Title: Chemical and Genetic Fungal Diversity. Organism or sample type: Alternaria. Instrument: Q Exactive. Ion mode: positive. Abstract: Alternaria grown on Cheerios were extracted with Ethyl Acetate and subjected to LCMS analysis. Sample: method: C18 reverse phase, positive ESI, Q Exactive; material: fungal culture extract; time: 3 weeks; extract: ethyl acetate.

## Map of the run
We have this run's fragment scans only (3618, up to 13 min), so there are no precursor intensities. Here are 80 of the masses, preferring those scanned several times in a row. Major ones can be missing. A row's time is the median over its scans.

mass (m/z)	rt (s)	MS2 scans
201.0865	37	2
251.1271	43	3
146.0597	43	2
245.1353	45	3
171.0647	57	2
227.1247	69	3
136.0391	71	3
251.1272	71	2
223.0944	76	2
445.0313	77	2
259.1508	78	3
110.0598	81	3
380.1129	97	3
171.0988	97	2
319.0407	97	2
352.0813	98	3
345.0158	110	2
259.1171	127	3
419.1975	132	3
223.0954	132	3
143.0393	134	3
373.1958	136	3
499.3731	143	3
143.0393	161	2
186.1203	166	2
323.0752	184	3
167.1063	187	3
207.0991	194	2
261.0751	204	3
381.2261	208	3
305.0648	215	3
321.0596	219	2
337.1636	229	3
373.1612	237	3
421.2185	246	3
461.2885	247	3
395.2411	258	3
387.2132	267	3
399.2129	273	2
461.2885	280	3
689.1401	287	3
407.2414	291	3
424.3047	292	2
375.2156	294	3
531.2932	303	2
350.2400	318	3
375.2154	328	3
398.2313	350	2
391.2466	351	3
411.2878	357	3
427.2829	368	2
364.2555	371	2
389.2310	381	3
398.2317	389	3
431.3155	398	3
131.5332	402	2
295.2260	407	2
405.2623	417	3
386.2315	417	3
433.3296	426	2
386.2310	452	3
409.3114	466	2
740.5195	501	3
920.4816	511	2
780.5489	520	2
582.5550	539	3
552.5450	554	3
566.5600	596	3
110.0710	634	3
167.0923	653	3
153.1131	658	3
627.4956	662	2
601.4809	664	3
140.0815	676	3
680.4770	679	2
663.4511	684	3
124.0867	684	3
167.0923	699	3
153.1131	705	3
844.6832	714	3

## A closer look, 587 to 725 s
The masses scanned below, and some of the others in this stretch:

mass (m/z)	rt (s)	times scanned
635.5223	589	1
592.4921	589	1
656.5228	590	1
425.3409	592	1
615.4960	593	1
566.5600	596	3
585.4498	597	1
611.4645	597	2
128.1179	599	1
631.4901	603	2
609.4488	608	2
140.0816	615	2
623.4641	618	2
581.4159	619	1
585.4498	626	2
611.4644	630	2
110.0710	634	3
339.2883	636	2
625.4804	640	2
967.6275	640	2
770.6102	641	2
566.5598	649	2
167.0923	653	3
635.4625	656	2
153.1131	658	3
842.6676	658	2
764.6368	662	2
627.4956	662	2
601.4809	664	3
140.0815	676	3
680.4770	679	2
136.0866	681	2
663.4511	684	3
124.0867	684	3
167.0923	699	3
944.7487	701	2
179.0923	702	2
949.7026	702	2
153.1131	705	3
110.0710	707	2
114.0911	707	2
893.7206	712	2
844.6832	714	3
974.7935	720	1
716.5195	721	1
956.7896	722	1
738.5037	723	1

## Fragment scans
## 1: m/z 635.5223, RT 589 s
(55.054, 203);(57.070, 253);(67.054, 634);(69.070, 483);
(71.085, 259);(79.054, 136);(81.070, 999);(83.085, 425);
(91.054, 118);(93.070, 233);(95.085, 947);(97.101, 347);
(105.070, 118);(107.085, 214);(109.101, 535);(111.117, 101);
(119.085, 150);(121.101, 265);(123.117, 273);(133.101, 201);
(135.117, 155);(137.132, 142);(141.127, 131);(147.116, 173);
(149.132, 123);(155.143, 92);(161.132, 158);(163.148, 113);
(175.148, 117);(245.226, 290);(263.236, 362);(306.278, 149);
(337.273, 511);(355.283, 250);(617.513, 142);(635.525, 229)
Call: Ion formula C39H71O6+; adduct and structure open. Another ion of the same compound would help confirm this. Estimated probability 0.91.
Peak formulas, by exact mass:
635.525 C39H71O6+ (precursor)
617.513 C39H69O5+
355.283 C21H39O4+
337.273 C21H37O3+
263.236 C18H31O+
245.226 C18H29+
175.148 C13H19+
163.148 C12H19+
161.132 C12H17+
155.143 C10H19O+
149.132 C11H17+
147.116 C11H15+
141.127 C9H17O+
137.132 C10H17+
135.117 C10H15+
133.101 C10H13+
123.117 C9H15+
119.085 C9H11+
111.117 C8H15+
109.101 C8H13+
107.085 C8H11+
105.070 C8H9+
97.101 C7H13+
95.085 C7H11+
93.070 C7H9+
91.054 C7H7+
83.085 C6H11+
81.070 C6H9+
79.054 C6H7+
71.085 C5H11+
69.070 C5H9+
67.054 C5H7+
57.070 C4H9+
55.054 C4H7+

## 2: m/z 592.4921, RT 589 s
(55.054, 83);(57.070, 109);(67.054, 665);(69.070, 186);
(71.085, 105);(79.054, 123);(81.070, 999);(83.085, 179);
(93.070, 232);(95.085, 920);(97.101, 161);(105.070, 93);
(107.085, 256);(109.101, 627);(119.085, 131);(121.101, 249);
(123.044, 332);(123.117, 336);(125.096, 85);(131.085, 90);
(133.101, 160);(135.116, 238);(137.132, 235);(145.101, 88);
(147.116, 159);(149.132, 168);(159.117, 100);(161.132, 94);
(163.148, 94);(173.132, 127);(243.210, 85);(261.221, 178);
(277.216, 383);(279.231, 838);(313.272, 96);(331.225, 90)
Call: C36H66NO5+; most likely C36H62O5 as [M+NH4]+. No structure assigned. Estimated probability 0.89.
Peak formulas, by exact mass:
313.272 C19H37O3+
279.231 C18H31O2+
277.216 C18H29O2+
261.221 C18H29O+
243.210 C18H27+
173.132 C13H17+
163.148 C12H19+
161.132 C12H17+
159.117 C12H15+
149.132 C11H17+
147.116 C11H15+
145.101 C11H13+
137.132 C10H17+
135.116 C10H15+
133.101 C10H13+
131.085 C10H11+
125.096 C8H13O+
123.117 C9H15+
123.044 C7H7O2+
119.085 C9H11+
109.101 C8H13+
107.085 C8H11+
105.070 C8H9+
97.101 C7H13+
95.085 C7H11+
93.070 C7H9+
83.085 C6H11+
81.070 C6H9+
79.054 C6H7+
71.085 C5H11+
69.070 C5H9+
67.054 C5H7+
57.070 C4H9+
55.054 C4H7+

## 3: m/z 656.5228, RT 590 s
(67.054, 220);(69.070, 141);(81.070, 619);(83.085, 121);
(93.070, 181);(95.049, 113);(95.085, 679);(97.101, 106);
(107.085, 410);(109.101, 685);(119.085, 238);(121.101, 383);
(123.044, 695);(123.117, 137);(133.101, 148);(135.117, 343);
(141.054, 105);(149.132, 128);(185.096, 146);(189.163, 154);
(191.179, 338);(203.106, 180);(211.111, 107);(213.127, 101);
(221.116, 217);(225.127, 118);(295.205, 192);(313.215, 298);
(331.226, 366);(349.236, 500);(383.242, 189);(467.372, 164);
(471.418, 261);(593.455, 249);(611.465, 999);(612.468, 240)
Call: Ion formula C41H70NO5+; adduct and structure open. Another ion of the same compound would help confirm this. Estimated probability 0.91.
Peak formulas, by exact mass:
611.465 C39H63O5+
593.455 C39H61O4+
471.418 C32H55O2+
467.372 C28H51O5+
349.236 C21H33O4+
331.226 C21H31O3+
313.215 C21H29O2+
295.205 C21H27O+
225.127 C16H17O+
221.116 C13H17O3+
213.127 C15H17O+
211.111 C15H15O+
203.106 C13H15O2+
191.179 C14H23+
189.163 C14H21+
185.096 C13H13O+
149.132 C11H17+
141.054 C7H9O3+
135.117 C10H15+
133.101 C10H13+
123.117 C9H15+
123.044 C7H7O2+
119.085 C9H11+
109.101 C8H13+
107.085 C8H11+
97.101 C7H13+
95.085 C7H11+
95.049 C6H7O+
93.070 C7H9+
83.085 C6H11+
81.070 C6H9+
69.070 C5H9+
67.054 C5H7+

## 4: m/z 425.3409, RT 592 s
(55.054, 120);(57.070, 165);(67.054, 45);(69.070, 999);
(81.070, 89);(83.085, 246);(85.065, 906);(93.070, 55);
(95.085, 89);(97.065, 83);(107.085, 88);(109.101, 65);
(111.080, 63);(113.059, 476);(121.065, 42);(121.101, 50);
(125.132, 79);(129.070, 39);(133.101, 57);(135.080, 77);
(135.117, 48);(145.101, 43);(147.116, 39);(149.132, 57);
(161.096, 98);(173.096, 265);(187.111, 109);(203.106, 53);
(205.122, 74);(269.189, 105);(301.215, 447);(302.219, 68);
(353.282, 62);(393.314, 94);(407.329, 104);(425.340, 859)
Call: C29H45O2+; most likely C29H44O2 as [M+H]+. No structure assigned. Estimated probability 0.81.
Peak formulas, by exact mass:
425.340 C29H45O2+ (precursor)
407.329 C29H43O+
393.314 C28H41O+
353.282 C25H37O+
301.215 C20H29O2+
269.189 C19H25O+
205.122 C13H17O2+
203.106 C13H15O2+
187.111 C13H15O+
173.096 C12H13O+
161.096 C11H13O+
149.132 C11H17+
145.101 C11H13+
135.117 C10H15+
135.080 C9H11O+
133.101 C10H13+
125.132 C9H17+
121.065 C8H9O+
113.059 C6H9O2+
111.080 C7H11O+
109.101 C8H13+
107.085 C8H11+
97.065 C6H9O+
95.085 C7H11+
93.070 C7H9+
85.065 C5H9O+
83.085 C6H11+
81.070 C6H9+
69.070 C5H9+
67.054 C5H7+
57.070 C4H9+
55.054 C4H7+

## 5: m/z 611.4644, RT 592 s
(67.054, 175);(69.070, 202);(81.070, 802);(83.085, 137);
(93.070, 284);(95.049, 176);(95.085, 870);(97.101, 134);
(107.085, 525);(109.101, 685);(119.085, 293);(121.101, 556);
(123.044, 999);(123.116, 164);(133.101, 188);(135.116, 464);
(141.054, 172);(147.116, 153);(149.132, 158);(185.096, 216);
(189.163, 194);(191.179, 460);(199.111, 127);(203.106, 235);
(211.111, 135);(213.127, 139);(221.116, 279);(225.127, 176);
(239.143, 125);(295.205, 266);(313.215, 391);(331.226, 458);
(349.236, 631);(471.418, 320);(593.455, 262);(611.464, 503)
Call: Tentative composition C39H63O5+. Another ion of the same compound would help confirm this. Estimated probability 0.76.
Peak formulas, by exact mass:
611.464 C39H63O5+ (precursor)
593.455 C39H61O4+
471.418 C32H55O2+
349.236 C21H33O4+
331.226 C21H31O3+
313.215 C21H29O2+
295.205 C21H27O+
239.143 C17H19O+
225.127 C16H17O+
221.116 C13H17O3+
213.127 C15H17O+
211.111 C15H15O+
203.106 C13H15O2+
199.111 C14H15O+
191.179 C14H23+
189.163 C14H21+
185.096 C13H13O+
149.132 C11H17+
147.116 C11H15+
141.054 C7H9O3+
135.116 C10H15+
133.101 C10H13+
123.116 C9H15+
123.044 C7H7O2+
119.085 C9H11+
109.101 C8H13+
107.085 C8H11+
97.101 C7H13+
95.085 C7H11+
95.049 C6H7O+
93.070 C7H9+
83.085 C6H11+
81.070 C6H9+
69.070 C5H9+
67.054 C5H7+

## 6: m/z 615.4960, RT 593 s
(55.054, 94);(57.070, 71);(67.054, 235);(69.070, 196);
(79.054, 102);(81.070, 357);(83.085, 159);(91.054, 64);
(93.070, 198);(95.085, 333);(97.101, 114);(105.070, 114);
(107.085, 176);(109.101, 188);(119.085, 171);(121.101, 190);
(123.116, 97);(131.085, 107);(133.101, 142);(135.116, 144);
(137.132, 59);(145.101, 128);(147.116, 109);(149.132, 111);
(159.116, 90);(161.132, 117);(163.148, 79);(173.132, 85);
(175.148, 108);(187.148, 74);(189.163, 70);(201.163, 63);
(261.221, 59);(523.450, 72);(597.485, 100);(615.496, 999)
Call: Ion formula C39H67O5+; adduct and structure open. Estimated probability 0.99.
Peak formulas, by exact mass:
615.496 C39H67O5+ (precursor)
597.485 C39H65O4+
523.450 C36H59O2+
261.221 C18H29O+
201.163 C15H21+
189.163 C14H21+
187.148 C14H19+
175.148 C13H19+
173.132 C13H17+
163.148 C12H19+
161.132 C12H17+
159.116 C12H15+
149.132 C11H17+
147.116 C11H15+
145.101 C11H13+
137.132 C10H17+
135.116 C10H15+
133.101 C10H13+
131.085 C10H11+
123.116 C9H15+
119.085 C9H11+
109.101 C8H13+
107.085 C8H11+
105.070 C8H9+
97.101 C7H13+
95.085 C7H11+
93.070 C7H9+
91.054 C7H7+
83.085 C6H11+
81.070 C6H9+
79.054 C6H7+
69.070 C5H9+
67.054 C5H7+
57.070 C4H9+
55.054 C4H7+

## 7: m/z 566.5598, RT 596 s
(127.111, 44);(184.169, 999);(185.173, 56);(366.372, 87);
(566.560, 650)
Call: C35H72N3O2+; most likely C35H71N3O2 as [M+H]+. No structure assigned. Estimated probability 0.88.
Peak formulas, by exact mass:
566.560 C35H72N3O2+ (precursor)
366.372 C24H48NO+
184.169 C11H22NO+
127.111 C8H15O+
Ranked candidates for C35H71N3O2 [M+H]+:
CCCCCCCCCCCCCCCCCCCC(=O)NCCCCNCCCNC(=O)CCCCCCC (in silico) (14%)
something else (86%)

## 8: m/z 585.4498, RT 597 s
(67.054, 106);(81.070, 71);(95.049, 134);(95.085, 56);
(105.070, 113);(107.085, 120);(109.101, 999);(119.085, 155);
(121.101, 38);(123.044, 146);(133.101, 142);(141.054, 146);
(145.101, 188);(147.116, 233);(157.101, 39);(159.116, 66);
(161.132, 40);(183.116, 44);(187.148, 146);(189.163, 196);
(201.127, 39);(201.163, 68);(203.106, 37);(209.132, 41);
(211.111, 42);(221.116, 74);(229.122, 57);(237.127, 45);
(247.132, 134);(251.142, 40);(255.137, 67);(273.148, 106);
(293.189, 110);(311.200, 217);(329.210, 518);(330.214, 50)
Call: Tentative composition C37H61O5+. Estimated probability 0.81.
Peak formulas, by exact mass:
329.210 C21H29O3+
311.200 C21H27O2+
293.189 C21H25O+
273.148 C17H21O3+
255.137 C17H19O2+
251.142 C18H19O+
247.132 C15H19O3+
237.127 C17H17O+
229.122 C15H17O2+
221.116 C13H17O3+
211.111 C15H15O+
209.132 C16H17+
201.163 C15H21+
189.163 C14H21+
187.148 C14H19+
183.116 C14H15+
159.116 C12H15+
147.116 C11H15+
145.101 C11H13+
141.054 C7H9O3+
133.101 C10H13+
123.044 C7H7O2+
119.085 C9H11+
109.101 C8H13+
107.085 C8H11+
105.070 C8H9+
95.085 C7H11+
95.049 C6H7O+
81.070 C6H9+
67.054 C5H7+

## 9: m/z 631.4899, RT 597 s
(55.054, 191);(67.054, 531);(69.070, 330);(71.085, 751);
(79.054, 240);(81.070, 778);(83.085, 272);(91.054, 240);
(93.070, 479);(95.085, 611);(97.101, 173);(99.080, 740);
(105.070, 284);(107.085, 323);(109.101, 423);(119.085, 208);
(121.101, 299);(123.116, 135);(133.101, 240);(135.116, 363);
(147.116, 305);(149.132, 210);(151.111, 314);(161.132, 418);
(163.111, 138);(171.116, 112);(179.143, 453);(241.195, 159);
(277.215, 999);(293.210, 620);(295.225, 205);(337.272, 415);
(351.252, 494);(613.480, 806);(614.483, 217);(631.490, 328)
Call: Ion formula C39H67O6+; adduct and structure open. Estimated probability 0.97.
Peak formulas, by exact mass:
631.490 C39H67O6+ (precursor)
613.480 C39H65O5+
351.252 C21H35O4+
337.272 C21H37O3+
295.225 C18H31O3+
293.210 C18H29O3+
277.215 C18H29O2+
241.195 C18H25+
179.143 C12H19O+
171.116 C13H15+
163.111 C11H15O+
161.132 C12H17+
151.111 C10H15O+
149.132 C11H17+
147.116 C11H15+
135.116 C10H15+
133.101 C10H13+
123.116 C9H15+
119.085 C9H11+
109.101 C8H13+
107.085 C8H11+
105.070 C8H9+
99.080 C6H11O+
97.101 C7H13+
95.085 C7H11+
93.070 C7H9+
91.054 C7H7+
83.085 C6H11+
81.070 C6H9+
79.054 C6H7+
71.085 C5H11+
69.070 C5H9+
67.054 C5H7+
55.054 C4H7+

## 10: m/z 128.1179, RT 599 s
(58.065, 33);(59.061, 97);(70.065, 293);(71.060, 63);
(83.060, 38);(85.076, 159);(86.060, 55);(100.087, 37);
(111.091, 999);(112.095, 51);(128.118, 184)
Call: Ion formula C6H14N3+; adduct and structure open. Estimated probability 1.00.
Peak formulas, by exact mass:
128.118 C6H14N3+ (precursor)
111.091 C6H11N2+
85.076 C4H9N2+
71.060 C3H7N2+
70.065 C4H8N+
59.061 C2H7N2+
Ranked candidates for C6H13N3 [M+H]+:
2-(2-methyl-4,5-dihydroimidazol-1-yl)ethanamine, CC1=NCCN1CCN (10%)
something else (90%)

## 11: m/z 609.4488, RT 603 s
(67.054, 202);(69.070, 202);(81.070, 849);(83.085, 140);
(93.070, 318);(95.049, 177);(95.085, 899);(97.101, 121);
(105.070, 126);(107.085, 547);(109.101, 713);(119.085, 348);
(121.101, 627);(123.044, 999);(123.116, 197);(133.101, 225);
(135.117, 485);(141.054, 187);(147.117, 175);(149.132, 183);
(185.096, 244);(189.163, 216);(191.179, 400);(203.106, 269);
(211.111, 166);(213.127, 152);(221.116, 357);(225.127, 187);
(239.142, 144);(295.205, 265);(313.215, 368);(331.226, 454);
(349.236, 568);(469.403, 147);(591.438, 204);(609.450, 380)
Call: Best formula C39H60O5 as [M+H]+; not identified further.
Peak formulas, by exact mass:
609.450 C39H61O5+ (precursor)
591.438 C39H59O4+
469.403 C32H53O2+
349.236 C21H33O4+
331.226 C21H31O3+
313.215 C21H29O2+
295.205 C21H27O+
239.142 C17H19O+
225.127 C16H17O+
221.116 C13H17O3+
213.127 C15H17O+
211.111 C15H15O+
203.106 C13H15O2+
191.179 C14H23+
189.163 C14H21+
185.096 C13H13O+
149.132 C11H17+
147.117 C11H15+
141.054 C7H9O3+
135.117 C10H15+
133.101 C10H13+
123.116 C9H15+
123.044 C7H7O2+
119.085 C9H11+
109.101 C8H13+
107.085 C8H11+
105.070 C8H9+
97.101 C7H13+
95.085 C7H11+
95.049 C6H7O+
93.070 C7H9+
83.085 C6H11+
81.070 C6H9+
69.070 C5H9+
67.054 C5H7+

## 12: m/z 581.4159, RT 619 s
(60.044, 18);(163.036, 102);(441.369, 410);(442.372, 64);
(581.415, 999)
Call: Ion formula C35H58NaO5+; adduct and structure open. Another ion of the same compound would help confirm this. Estimated probability 0.97.
Peak formulas, by exact mass:
581.415 C35H58NaO5+ (precursor)
441.369 C28H50NaO2+
163.036 C7H8NaO3+

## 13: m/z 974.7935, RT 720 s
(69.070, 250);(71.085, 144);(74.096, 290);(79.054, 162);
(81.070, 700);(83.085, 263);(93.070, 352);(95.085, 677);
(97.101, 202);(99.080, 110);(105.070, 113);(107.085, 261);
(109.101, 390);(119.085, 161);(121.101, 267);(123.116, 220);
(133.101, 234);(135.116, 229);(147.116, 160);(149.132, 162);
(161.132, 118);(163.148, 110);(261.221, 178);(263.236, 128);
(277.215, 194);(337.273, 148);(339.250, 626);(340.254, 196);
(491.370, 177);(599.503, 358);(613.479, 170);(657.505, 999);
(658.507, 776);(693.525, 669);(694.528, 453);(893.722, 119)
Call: By mass alone: 163.148 C12H19+, 161.132 C12H17+, 149.132 C11H17+, 147.116 C11H15+, 135.116 C10H15+, 133.101 C10H13+, 123.116 C9H15+, 119.085 C9H11+, 109.101 C8H13+, 107.085 C8H11+, 105.070 C8H9+, 99.080 C6H11O+, 97.101 C7H13+, 95.085 C7H11+, 93.070 C7H9+, 83.085 C6H11+, 81.070 C6H9+, 79.054 C6H7+, 74.096 C4H12N+, 71.085 C5H11+, 69.070 C5H9+.

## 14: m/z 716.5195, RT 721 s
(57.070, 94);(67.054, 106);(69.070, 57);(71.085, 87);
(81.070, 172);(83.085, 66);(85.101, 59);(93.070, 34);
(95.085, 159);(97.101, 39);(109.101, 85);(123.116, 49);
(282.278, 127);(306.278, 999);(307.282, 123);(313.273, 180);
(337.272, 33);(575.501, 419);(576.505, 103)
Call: Level 3: PE 34:2 | C39H74NO8P | [M+H]+. Only the total of carbons and double bonds is known.
Peak formulas, by exact mass:
575.501 C37H67O4+
313.273 C19H37O3+
306.278 C20H36NO+
282.278 C18H36NO+
123.116 C9H15+
109.101 C8H13+
95.085 C7H11+
85.101 C6H13+
83.085 C6H11+
81.070 C6H9+
71.085 C5H11+
69.070 C5H9+
67.054 C5H7+
57.070 C4H9+

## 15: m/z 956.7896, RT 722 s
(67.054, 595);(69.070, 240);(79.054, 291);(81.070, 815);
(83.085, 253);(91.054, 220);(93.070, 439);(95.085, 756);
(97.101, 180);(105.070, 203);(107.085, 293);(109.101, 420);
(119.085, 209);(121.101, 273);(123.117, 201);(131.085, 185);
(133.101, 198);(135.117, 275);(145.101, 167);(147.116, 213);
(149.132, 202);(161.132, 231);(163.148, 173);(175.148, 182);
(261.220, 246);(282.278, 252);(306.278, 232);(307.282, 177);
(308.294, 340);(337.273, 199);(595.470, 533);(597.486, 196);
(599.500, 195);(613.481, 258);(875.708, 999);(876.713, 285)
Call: Tentative composition C57H107NNaO8+. Another ion of the same compound would help confirm this. Estimated probability 0.84.
Peak formulas, by exact mass:
595.470 C37H64NaO4+
337.273 C21H37O3+
308.294 C20H38NO+
306.278 C20H36NO+
282.278 C18H36NO+
261.220 C18H29O+
175.148 C13H19+
163.148 C12H19+
161.132 C12H17+
149.132 C11H17+
147.116 C11H15+
145.101 C11H13+
135.117 C10H15+
133.101 C10H13+
131.085 C10H11+
123.117 C9H15+
119.085 C9H11+
109.101 C8H13+
107.085 C8H11+
105.070 C8H9+
97.101 C7H13+
95.085 C7H11+
93.070 C7H9+
91.054 C7H7+
83.085 C6H11+
81.070 C6H9+
79.054 C6H7+
69.070 C5H9+
67.054 C5H7+

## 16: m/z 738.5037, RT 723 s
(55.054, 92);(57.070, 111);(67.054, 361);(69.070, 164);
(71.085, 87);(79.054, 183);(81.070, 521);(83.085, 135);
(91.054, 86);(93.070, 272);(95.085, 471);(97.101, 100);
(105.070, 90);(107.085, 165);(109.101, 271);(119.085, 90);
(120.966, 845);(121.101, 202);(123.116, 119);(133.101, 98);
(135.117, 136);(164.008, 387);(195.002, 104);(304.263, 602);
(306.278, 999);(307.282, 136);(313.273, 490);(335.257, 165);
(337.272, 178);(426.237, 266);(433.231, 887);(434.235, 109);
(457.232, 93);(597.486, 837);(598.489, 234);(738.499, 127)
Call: Comes out with scan 14, and together they fit one molecule, C39H74NO8P, as [M+H]+ there and [M+Na]+ here. That would make the ion C39H74NNaO8P+.
Peak formulas, by exact mass:
738.499 C39H74NNaO8P+ (precursor)
457.232 C21H39NaO7P+
433.231 C19H39NaO7P+
426.237 C20H38NNaO5P+
337.272 C21H37O3+
335.257 C21H35O3+
313.273 C19H37O3+
306.278 C20H36NO+
304.263 C20H34NO+
195.002 C3H9NaO6P+
164.008 C2H8NNaO4P+
135.117 C10H15+
133.101 C10H13+
123.116 C9H15+
119.085 C9H11+
109.101 C8H13+
107.085 C8H11+
105.070 C8H9+
97.101 C7H13+
95.085 C7H11+
93.070 C7H9+
91.054 C7H7+
83.085 C6H11+
81.070 C6H9+
79.054 C6H7+
71.085 C5H11+
69.070 C5H9+
67.054 C5H7+
57.070 C4H9+
55.054 C4H7+

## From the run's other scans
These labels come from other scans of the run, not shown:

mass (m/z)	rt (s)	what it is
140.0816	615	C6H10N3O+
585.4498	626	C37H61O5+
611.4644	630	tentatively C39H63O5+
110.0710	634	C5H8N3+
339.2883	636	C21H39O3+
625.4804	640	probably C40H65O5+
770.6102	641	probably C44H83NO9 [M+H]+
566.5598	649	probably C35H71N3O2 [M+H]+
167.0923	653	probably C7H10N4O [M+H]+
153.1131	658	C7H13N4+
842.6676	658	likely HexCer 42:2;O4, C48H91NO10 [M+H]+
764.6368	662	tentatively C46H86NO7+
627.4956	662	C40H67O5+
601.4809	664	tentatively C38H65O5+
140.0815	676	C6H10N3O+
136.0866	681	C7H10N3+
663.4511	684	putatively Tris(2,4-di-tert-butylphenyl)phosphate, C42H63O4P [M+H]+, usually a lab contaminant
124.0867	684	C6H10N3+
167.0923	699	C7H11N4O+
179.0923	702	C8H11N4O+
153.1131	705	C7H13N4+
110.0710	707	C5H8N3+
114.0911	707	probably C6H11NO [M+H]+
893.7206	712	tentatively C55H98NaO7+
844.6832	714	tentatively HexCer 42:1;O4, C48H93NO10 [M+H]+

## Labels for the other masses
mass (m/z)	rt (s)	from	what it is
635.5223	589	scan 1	probably C39H71O6+
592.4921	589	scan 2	probably C36H62O5 [M+NH4]+
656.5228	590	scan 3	probably C41H70NO5+
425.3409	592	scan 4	probably C29H44O2 [M+H]+
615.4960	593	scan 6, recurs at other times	C39H67O5+ (perhaps background, or a peak's tail)
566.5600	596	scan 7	probably C35H71N3O2 [M+H]+
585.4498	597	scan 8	tentatively C37H61O5+
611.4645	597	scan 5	tentatively C39H63O5+
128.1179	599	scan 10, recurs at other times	C6H14N3+ (perhaps background, or a peak's tail)
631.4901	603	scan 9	C39H67O6+
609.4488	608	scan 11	probably C39H60O5 [M+H]+
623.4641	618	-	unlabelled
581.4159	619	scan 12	probably C35H58NaO5+
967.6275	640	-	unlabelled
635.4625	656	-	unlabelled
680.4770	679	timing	probably [M+NH4]+ of the molecule that gives 663.4511 (putatively Tris(2,4-di-tert-butylphenyl)phosphate), usually a lab contaminant
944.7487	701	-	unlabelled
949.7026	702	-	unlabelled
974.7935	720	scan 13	unlabelled
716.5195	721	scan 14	PE 34:2, C39H74NO8P [M+H]+
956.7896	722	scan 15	tentatively C57H107NNaO8+
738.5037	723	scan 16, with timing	probably [M+Na]+ of the molecule that gives 716.5195 (PE 34:2)

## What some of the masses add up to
- At 684 s, 2 masses probably come from one molecule, putatively Tris(2,4-di-tert-butylphenyl)phosphate (C42H63O4P), usually a lab contaminant: 663.4511 [M+H]+ and 680.4770 [M+NH4]+.
- At 721 s, 2 masses probably come from one molecule, PE 34:2 (C39H74NO8P): 716.5195 [M+H]+ and 738.5037 [M+Na]+.